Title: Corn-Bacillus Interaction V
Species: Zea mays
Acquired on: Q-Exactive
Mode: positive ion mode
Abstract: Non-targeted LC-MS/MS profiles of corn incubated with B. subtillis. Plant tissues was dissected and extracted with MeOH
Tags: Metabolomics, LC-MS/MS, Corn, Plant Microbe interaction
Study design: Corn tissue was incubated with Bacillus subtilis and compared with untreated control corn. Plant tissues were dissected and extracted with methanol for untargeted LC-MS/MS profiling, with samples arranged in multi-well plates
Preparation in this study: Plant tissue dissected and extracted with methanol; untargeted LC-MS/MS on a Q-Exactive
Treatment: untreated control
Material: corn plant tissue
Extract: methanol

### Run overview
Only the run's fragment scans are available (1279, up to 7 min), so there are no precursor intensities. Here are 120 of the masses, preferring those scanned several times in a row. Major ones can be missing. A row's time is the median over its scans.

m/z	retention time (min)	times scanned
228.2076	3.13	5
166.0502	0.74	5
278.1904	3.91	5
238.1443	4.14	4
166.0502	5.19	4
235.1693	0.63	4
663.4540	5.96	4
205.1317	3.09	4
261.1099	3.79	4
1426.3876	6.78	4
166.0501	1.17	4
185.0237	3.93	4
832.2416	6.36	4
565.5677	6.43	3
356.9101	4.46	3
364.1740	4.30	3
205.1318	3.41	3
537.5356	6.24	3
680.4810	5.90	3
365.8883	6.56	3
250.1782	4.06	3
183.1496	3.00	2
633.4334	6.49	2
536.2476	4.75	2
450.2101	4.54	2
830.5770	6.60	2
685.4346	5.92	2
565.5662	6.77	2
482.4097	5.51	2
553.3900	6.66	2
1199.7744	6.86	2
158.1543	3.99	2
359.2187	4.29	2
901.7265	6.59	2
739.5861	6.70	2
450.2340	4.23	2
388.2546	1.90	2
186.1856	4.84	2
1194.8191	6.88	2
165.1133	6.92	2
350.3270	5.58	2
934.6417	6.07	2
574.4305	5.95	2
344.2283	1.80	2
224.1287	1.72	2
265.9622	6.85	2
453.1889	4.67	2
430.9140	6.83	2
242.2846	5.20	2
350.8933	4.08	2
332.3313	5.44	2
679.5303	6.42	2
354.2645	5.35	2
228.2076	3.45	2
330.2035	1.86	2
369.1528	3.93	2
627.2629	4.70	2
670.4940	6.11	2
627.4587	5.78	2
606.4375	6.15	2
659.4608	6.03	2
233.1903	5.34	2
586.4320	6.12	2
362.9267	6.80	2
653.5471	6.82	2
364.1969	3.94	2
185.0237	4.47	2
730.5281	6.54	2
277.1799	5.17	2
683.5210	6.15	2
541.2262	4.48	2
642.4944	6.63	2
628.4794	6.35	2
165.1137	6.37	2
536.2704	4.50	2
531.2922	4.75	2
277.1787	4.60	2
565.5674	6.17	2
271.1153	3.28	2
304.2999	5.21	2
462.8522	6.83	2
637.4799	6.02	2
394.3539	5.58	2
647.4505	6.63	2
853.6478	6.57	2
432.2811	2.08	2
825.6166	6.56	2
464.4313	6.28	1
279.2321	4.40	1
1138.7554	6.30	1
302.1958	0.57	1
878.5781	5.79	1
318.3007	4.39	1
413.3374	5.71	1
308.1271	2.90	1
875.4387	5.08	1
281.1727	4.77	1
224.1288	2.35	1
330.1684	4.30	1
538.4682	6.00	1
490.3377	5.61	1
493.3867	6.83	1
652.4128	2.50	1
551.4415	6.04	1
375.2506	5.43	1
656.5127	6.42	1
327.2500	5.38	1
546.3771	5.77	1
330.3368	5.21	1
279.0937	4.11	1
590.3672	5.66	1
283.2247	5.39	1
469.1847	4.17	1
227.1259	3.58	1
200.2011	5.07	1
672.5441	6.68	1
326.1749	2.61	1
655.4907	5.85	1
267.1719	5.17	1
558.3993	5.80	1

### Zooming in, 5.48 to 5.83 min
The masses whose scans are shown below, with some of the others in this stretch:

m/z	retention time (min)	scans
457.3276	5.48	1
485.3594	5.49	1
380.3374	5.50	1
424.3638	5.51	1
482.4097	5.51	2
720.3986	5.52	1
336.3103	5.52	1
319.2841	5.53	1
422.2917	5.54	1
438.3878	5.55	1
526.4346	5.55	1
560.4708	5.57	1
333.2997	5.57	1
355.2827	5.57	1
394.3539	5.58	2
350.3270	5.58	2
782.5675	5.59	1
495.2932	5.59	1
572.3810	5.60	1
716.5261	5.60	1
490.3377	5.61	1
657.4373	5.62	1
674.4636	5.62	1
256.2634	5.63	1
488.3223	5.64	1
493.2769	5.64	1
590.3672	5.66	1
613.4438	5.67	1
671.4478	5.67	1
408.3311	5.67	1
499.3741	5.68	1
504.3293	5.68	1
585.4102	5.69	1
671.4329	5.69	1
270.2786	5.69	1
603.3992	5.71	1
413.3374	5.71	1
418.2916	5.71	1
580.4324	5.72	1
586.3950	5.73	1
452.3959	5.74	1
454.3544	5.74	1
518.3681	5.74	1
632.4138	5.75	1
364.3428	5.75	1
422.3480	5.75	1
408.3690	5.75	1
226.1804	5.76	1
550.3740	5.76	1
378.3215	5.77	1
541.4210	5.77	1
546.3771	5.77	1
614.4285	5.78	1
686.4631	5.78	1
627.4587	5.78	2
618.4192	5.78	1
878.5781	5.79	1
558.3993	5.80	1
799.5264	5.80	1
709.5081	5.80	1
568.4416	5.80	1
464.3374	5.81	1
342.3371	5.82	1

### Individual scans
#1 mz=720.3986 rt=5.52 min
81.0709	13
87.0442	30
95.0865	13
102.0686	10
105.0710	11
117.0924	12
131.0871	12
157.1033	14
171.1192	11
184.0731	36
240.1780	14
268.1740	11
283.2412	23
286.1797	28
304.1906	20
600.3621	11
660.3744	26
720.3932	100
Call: Mass differences fit C2H4O2 to 660.3744.

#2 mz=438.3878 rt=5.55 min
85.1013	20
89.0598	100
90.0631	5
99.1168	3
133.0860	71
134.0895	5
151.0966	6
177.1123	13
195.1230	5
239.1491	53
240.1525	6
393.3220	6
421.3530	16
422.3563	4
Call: No confident match or formula.

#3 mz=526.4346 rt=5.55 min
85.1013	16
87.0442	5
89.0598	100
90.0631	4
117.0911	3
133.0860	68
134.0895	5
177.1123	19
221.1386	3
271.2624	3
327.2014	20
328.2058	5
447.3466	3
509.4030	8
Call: Ion C27H60NO8+, likely [M+NH4]+ of C27H56O8; structure open. This scan alone may not settle the call.
Candidates for C27H56O8 [M+NH4]+, with the chance of each:
- CCCCCCCCCCCCCOCCOCCOCCOCCOCCOCCOCCO (0.15)
- CCCCCCCCCCCC(C)OCCOCCOCCOCCOCCOCCOCCO (in silico) (0.08)
- none of these (0.77)
Assigned peaks:
- 85.1013 C6H13+
- 87.0442 C4H7O2+
- 327.2014 C14H31O8+
- 509.4030 C27H57O8+

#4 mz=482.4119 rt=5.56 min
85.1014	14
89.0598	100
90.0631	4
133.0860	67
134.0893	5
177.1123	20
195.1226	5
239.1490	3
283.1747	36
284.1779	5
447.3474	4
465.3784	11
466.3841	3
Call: No annotation.

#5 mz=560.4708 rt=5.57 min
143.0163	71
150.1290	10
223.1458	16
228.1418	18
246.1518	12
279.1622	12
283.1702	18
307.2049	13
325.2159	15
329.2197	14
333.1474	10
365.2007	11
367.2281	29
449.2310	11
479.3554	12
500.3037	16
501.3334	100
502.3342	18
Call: Best ion formula, uncertain: C32H66NO4S+. This scan alone may not settle the call.

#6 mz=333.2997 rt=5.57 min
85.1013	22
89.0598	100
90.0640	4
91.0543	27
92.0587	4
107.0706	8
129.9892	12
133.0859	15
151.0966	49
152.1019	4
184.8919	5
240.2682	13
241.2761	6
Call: [M+H]+ of C19H40O4; a weak lead is 2-[2-(2-tridecoxyethoxy)ethoxy]ethanol, CCCCCCCCCCCCCOCCOCCOCCO or something close to it.
Assigned peaks:
- 85.1013 C6H13+
- 91.0543 C7H7+
- 107.0706 C4H11O3+
- 151.0966 C6H15O4+

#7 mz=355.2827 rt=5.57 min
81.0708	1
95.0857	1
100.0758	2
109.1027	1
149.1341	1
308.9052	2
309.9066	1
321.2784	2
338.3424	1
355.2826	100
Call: Elutes with scan 6, and the two masses fit one molecule, C19H40O4, as [M+H]+ there and [M+Na]+ here. From this scan alone: Composition C21H39O4+; not identified further. This scan alone may not settle the call.

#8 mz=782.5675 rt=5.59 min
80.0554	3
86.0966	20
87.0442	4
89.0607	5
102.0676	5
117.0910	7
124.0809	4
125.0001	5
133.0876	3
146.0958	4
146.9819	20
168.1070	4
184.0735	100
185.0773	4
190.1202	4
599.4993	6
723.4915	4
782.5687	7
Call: Best ion formula, uncertain: C42H82NNaO8P+.
Assigned peaks:
- 86.0966 C5H12N+
- 117.0910 C6H13O2+
- 146.9819 C2H5NaO4P+
- 782.5687 C42H82NNaO8P+ precursor

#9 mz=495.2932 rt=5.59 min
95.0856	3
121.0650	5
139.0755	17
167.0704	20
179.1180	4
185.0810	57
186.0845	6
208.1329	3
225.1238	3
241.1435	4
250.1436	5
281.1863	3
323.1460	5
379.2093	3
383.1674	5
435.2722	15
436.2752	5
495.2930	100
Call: Ion C25H44NaO8+, likely [M+Na]+ of C25H44O8; structure open.
Assigned peaks:
- 95.0856 C7H11+
- 121.0650 C8H9O+
- 139.0755 C8H11O2+
- 167.0704 C9H11O3+
- 185.0810 C9H13O4+
- 241.1435 C13H21O4+
- 323.1460 C15H24NaO6+
- 379.2093 C19H32NaO6+
- 383.1674 C17H28NaO8+
- 435.2722 C23H40NaO6+
- 495.2930 C25H44NaO8+ precursor

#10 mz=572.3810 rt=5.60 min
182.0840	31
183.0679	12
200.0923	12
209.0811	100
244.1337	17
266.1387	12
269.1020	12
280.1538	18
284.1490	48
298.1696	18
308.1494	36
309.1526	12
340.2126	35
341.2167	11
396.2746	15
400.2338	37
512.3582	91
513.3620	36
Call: Mass differences fit C2H4O2 to 512.3582.

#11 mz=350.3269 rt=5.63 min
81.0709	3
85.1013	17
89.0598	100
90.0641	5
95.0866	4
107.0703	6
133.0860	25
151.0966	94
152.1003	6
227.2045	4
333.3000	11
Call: Appears at about the same time as scan 6, and together they fit one molecule, C19H40O4, as [M+H]+ there and [M+NH4]+ here. [M+NH4]+ of C19H40O4; a weak lead is 2-[2-(2-tridecoxyethoxy)ethoxy]ethanol, CCCCCCCCCCCCCOCCOCCOCCO or something close to it. Class: Organooxygen compounds.
Assigned peaks:
- 85.1013 C6H13+
- 95.0866 C7H11+
- 107.0703 C4H11O3+
- 151.0966 C6H15O4+
- 333.3000 C19H41O4+

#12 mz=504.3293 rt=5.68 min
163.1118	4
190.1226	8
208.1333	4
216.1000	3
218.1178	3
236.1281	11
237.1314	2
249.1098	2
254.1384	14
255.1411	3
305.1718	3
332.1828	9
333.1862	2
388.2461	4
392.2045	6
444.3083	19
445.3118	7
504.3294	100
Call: Best ion formula, uncertain: C27H47NNaO6+.
Assigned peaks:
- 163.1118 C11H15O+
- 190.1226 C12H16NO+
- 208.1333 C12H18NO2+
- 216.1000 C11H15NNaO2+
- 218.1178 C13H16NO2+
- 236.1281 C13H18NO3+
- 249.1098 C12H18NaO4+
- 254.1384 C13H20NO4+
- 305.1718 C16H26NaO4+
- 332.1828 C17H27NNaO4+
- 388.2461 C21H35NNaO4+
- 392.2045 C19H31NNaO6+
- 444.3083 C25H43NNaO4+
- 504.3294 C27H47NNaO6+ precursor

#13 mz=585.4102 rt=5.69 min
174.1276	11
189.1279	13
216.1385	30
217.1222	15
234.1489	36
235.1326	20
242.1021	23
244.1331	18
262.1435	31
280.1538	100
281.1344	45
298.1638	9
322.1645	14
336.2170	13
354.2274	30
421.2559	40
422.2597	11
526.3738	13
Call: Formula candidates: C31H57N2O8+, score 0.18.

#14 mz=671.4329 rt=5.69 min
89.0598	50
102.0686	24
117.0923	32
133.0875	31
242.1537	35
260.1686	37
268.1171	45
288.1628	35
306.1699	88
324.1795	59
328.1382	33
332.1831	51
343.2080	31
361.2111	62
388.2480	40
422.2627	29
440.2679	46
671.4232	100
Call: Unassigned.

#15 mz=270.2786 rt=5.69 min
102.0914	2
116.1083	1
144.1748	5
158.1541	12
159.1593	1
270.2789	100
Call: Tentatively N-octylnonanamide, CCCCCCCCNC(=O)CCCCCCCC (C17H35NO, [M+H]+).
Candidates for C17H35NO [M+H]+, with the chance of each:
- N-octylnonanamide, CCCCCCCCNC(=O)CCCCCCCC (0.56)
- N-dodecylpentanamide, CCCCCCCCCCCCNC(=O)CCCC (0.07)
- 7-methyl-N-octyloctanamide, CCCCCCCCNC(=O)CCCCCC(C)C (0.04)
- none of these (0.33)
Assigned peaks:
- 102.0914 C5H12NO+
- 144.1748 C9H22N+
- 158.1541 C9H20NO+
- 270.2789 C17H36NO+ precursor

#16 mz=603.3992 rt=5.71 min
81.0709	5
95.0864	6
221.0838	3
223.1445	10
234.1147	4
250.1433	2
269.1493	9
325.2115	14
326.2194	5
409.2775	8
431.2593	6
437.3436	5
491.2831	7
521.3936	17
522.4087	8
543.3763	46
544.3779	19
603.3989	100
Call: Mass differences fit C2H4O2 to 543.3763.

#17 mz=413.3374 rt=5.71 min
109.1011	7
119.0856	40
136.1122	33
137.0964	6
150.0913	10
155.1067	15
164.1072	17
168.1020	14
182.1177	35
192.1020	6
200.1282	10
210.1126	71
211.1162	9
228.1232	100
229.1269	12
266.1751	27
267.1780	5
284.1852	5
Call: Best ion formula, uncertain: C23H45N2O4+.
Assigned peaks:
- 109.1011 C8H13+
- 119.0856 C9H11+
- 136.1122 C9H14N+
- 137.0964 C9H13O+
- 150.0913 C9H12NO+
- 155.1067 C9H15O2+
- 164.1072 C10H14NO+
- 168.1020 C9H14NO2+
- 182.1177 C10H16NO2+
- 192.1020 C11H14NO2+
- 200.1282 C10H18NO3+
- 210.1126 C11H16NO3+
- 228.1232 C11H18NO4+
- 284.1852 C15H26NO4+

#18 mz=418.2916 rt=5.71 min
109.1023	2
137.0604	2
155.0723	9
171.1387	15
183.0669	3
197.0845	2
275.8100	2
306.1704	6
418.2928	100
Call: Best ion formula, uncertain: C23H41NNaO4+. This ion alone may not settle the call.
Assigned peaks:
- 109.1023 C8H13+
- 137.0604 C8H9O2+
- 155.0723 C11H9N+•
- 171.1387 C10H19O2+
- 418.2928 C23H41NNaO4+ precursor

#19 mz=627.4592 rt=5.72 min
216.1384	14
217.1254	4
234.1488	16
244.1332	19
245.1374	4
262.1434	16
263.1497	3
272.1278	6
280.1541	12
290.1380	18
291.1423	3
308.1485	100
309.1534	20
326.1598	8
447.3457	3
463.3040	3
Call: Best ion formula, uncertain: C34H63N2O8+. This scan alone may not settle the call.
Assigned peaks:
- 216.1384 C14H18NO+
- 234.1488 C14H20NO2+
- 244.1332 C15H18NO2+
- 262.1434 C15H20NO3+
- 272.1278 C16H18NO3+
- 280.1541 C15H22NO4+
- 290.1380 C16H20NO4+
- 308.1485 C16H22NO5+
- 326.1598 C16H24NO6+

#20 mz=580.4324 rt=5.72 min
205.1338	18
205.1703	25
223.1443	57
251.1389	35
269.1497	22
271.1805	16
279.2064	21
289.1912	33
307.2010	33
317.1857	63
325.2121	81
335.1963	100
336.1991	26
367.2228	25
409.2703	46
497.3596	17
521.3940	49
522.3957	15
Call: Formula candidates: C32H58N3O6+, score 0.18.

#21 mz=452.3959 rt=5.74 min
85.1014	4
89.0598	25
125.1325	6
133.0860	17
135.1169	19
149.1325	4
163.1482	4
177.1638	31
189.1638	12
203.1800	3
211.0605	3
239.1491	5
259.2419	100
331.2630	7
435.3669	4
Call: Ion C24H54NO6+, likely [M+NH4]+ of C24H50O6; structure open.
Candidates for C24H50O6 [M+NH4]+, with the chance of each:
- CCCCCCCCCCCCCCOCCOCCOCCOCCOCCO (0.38)
- none of these (0.62)
Assigned peaks:
- 125.1325 C9H17+
- 135.1169 C10H15+
- 163.1482 C12H19+
- 177.1638 C13H21+
- 189.1638 C14H21+
- 239.1491 C10H23O6+

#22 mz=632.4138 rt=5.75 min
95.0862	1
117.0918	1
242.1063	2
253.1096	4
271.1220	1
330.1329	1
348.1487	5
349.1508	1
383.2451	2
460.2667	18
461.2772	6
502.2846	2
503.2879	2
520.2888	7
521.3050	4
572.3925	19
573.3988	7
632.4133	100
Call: Ion C34H59NNaO8+, likely [M+Na]+ of C34H59NO8; structure open. This scan alone may not settle the call.
Assigned peaks:
- 95.0862 C7H11+
- 117.0918 C6H13O2+
- 253.1096 C16H15NO2+•
- 383.2451 C21H35O6+
- 460.2667 C24H39NNaO6+
- 461.2772 C24H40NNaO6+•
- 520.2888 C26H43NNaO8+
- 572.3925 C32H55NNaO6+
- 632.4133 C34H59NNaO8+ precursor

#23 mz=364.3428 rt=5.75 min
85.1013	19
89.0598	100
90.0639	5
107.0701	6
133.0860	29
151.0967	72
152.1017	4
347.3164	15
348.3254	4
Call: [M+NH4]+ of C20H42O4; a weak lead is 2-[2-(2-tetradecoxyethoxy)ethoxy]ethanol, CCCCCCCCCCCCCCOCCOCCOCCO or something close to it.
Assigned peaks:
- 85.1013 C6H13+
- 107.0701 C4H11O3+
- 151.0967 C6H15O4+
- 347.3164 C20H43O4+

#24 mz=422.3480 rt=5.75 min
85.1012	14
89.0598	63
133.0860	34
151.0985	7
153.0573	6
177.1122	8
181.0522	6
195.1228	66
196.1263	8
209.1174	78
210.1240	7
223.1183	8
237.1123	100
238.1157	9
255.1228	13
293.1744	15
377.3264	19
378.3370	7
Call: Ion C22H48NO6+, likely [M+NH4]+ of C22H44O6; structure open.
Candidates for C22H44O6 [M+NH4]+, with the chance of each:
- 2-[2-[2-(2-hydroxyethoxy)ethoxy]ethoxy]ethyl tetradecanoate, CCCCCCCCCCCCCC(=O)OCCOCCOCCOCCO (0.38)
- none of these (0.62)
Assigned peaks:
- 85.1012 C6H13+
- 195.1228 C8H19O5+
- 209.1174 C12H17O3+
- 223.1183 C9H19O6+
- 377.3264 C21H45O5+

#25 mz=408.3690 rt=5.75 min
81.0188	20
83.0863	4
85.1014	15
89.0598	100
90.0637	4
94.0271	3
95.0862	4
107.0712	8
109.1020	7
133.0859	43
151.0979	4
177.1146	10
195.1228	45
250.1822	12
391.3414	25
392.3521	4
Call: [M+NH4]+ of C22H46O5; a weak lead is 2-[2-[2-(2-tetradecoxyethoxy)ethoxy]ethoxy]ethanol, CCCCCCCCCCCCCCOCCOCCOCCOCCO or something close to it. Class: Organooxygen compounds.
Assigned peaks:
- 83.0863 C6H11+
- 85.1014 C6H13+
- 95.0862 C7H11+
- 107.0712 C4H11O3+
- 109.1020 C8H13+
- 195.1228 C8H19O5+
- 391.3414 C22H47O5+

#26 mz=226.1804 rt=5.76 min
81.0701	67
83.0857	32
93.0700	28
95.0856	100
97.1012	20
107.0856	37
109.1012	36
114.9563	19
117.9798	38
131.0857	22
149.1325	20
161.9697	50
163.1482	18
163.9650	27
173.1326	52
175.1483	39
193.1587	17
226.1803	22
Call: Composition C13H24NO2+; not identified further. This scan alone may not settle the call.
Assigned peaks:
- 81.0701 C6H9+
- 83.0857 C6H11+
- 93.0700 C7H9+
- 95.0856 C7H11+
- 97.1012 C7H13+
- 107.0856 C8H11+
- 109.1012 C8H13+
- 131.0857 C10H11+
- 149.1325 C11H17+
- 163.1482 C12H19+
- 173.1326 C13H17+
- 226.1803 C13H24NO2+ precursor

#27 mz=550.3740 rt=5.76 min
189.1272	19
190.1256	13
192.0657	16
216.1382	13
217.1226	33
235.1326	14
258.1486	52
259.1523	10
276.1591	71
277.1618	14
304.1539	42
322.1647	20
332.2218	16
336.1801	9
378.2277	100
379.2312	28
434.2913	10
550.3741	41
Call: Best ion formula, uncertain: C31H52NO7+. This scan alone may not settle the call.
Assigned peaks:
- 189.1272 C13H17O+
- 192.0657 C10H10NO3+
- 216.1382 C14H18NO+
- 217.1226 C14H17O2+
- 235.1326 C14H19O3+
- 258.1486 C16H20NO2+
- 276.1591 C16H22NO3+
- 304.1539 C17H22NO4+
- 322.1647 C17H24NO5+
- 332.2218 C20H30NO3+
- 336.1801 C18H26NO5+
- 378.2277 C21H32NO5+
- 434.2913 C25H40NO5+
- 550.3741 C31H52NO7+ precursor

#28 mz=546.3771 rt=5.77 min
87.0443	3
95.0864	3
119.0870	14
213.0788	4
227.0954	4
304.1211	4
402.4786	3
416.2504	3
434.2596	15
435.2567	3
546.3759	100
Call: Best ion formula, uncertain: C32H52NO6+. This scan alone may not settle the call.

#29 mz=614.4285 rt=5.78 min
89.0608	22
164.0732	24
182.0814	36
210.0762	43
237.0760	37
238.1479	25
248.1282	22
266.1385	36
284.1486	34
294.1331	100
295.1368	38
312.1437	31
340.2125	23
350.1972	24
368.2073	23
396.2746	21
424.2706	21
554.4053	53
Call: Mass differences fit C2H4O2 to 554.4053.

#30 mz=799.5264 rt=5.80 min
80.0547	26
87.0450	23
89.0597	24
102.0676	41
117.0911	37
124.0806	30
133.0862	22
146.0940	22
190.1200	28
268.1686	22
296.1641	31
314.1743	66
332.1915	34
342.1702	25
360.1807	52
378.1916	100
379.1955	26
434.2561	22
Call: Not annotated.

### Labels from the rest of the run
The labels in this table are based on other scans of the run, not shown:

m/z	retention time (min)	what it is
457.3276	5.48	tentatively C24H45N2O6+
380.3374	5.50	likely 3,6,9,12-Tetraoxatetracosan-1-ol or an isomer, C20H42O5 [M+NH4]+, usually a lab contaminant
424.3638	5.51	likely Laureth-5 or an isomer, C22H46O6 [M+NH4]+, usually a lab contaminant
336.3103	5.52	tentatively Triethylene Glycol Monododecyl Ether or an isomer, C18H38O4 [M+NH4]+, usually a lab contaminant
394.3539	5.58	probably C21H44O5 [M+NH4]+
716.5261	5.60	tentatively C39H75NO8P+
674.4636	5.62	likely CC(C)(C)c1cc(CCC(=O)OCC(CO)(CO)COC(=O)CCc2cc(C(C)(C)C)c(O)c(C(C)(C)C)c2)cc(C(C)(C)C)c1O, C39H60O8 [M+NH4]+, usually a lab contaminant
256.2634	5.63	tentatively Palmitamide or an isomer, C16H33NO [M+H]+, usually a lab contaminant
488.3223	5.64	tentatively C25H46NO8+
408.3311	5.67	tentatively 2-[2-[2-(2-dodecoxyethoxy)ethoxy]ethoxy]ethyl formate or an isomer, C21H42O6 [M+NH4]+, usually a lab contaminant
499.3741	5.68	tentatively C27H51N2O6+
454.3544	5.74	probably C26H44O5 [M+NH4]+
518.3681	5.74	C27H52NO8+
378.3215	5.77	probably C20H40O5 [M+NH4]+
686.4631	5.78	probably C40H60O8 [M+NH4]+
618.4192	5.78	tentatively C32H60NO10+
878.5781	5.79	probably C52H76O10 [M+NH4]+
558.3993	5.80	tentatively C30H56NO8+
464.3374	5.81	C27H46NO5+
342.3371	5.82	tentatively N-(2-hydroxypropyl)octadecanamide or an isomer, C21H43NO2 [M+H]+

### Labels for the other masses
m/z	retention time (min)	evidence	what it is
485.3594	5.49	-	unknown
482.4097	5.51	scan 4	unknown
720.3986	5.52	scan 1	unknown
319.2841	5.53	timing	probably [M+H]+ of the molecule that gives 336.3103 (tentatively Triethylene Glycol Monododecyl Ether or an isomer), usually a lab contaminant
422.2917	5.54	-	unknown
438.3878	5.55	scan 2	unknown
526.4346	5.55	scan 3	probably C27H56O8 [M+NH4]+
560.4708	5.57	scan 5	tentatively C32H66NO4S+
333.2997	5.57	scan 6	tentatively 2-[2-(2-tridecoxyethoxy)ethoxy]ethanol or an isomer, C19H40O4 [M+H]+, usually a lab contaminant
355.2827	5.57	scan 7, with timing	probably C21H39O4+, though it may just be [M+Na]+ of the molecule that gives 333.2997 (tentatively 2-[2-(2-tridecoxyethoxy)ethoxy]ethanol or an isomer), usually a lab contaminant
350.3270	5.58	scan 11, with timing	probably [M+NH4]+ of the molecule that gives 333.2997 (tentatively 2-[2-(2-tridecoxyethoxy)ethoxy]ethanol or an isomer), usually a lab contaminant
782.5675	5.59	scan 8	tentatively C42H82NNaO8P+
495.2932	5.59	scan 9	probably C25H44O8 [M+Na]+
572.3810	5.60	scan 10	unknown
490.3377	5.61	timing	probably [M+NH4]+ of the molecule that gives 495.2932 (C25H44O8)
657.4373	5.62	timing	probably [M+H]+ of the molecule that gives 674.4636 (C39H60O8), usually a lab contaminant
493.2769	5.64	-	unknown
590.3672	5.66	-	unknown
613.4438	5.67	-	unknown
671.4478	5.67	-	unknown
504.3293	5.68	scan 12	tentatively C27H47NNaO6+
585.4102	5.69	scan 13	unknown
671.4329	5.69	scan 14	unknown
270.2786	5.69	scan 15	tentatively N-octylnonanamide, C17H35NO [M+H]+, usually a lab contaminant
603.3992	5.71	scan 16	unknown
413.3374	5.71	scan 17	tentatively C23H45N2O4+
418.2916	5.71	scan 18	tentatively C23H41NNaO4+
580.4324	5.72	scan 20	unknown
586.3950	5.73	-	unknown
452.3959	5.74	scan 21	probably C24H50O6 [M+NH4]+
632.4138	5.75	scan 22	probably C34H59NO8 [M+Na]+
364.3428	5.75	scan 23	tentatively 2-[2-(2-tetradecoxyethoxy)ethoxy]ethanol or an isomer, C20H42O4 [M+NH4]+, usually a lab contaminant
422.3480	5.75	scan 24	probably C22H44O6 [M+NH4]+
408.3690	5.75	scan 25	tentatively 2-[2-[2-(2-tetradecoxyethoxy)ethoxy]ethoxy]ethanol or an isomer, C22H46O5 [M+NH4]+, usually a lab contaminant
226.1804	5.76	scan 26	probably C13H24NO2+
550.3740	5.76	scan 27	tentatively C31H52NO7+
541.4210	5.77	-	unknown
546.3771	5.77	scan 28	tentatively C32H52NO6+
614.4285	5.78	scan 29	unknown
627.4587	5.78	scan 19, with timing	probably [M+NH4]+ of the molecule that gives 632.4138 (C34H59NO8)
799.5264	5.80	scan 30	unknown
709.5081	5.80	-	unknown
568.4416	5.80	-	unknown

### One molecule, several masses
- At 5.52 min, 2 masses probably come from one molecule, tentatively Triethylene Glycol Monododecyl Ether or an isomer (C18H38O4), usually a lab contaminant: 336.3103 [M+NH4]+ and 319.2841 [M+H]+.
- At 5.57 min, 2 masses probably come from one molecule, tentatively 2-[2-(2-tridecoxyethoxy)ethoxy]ethanol or an isomer (C19H40O4), usually a lab contaminant: 333.2997 [M+H]+ and 350.3270 [M+NH4]+.
- At 5.59 min, 2 masses probably come from one molecule, C25H44O8: 495.2932 [M+Na]+ and 490.3377 [M+NH4]+.
- At 5.62 min, 2 masses probably come from one molecule, likely CC(C)(C)c1cc(CCC(=O)OCC(CO)(CO)COC(=O)CCc2cc(C(C)(C)C)c(O)c(C(C)(C)C)c2)cc(C(C)(C)C)c1O (C39H60O8), usually a lab contaminant: 674.4636 [M+NH4]+ and 657.4373 [M+H]+.
- At 5.75 min, 2 masses probably come from one molecule, C34H59NO8: 632.4138 [M+Na]+ and 627.4587 [M+NH4]+.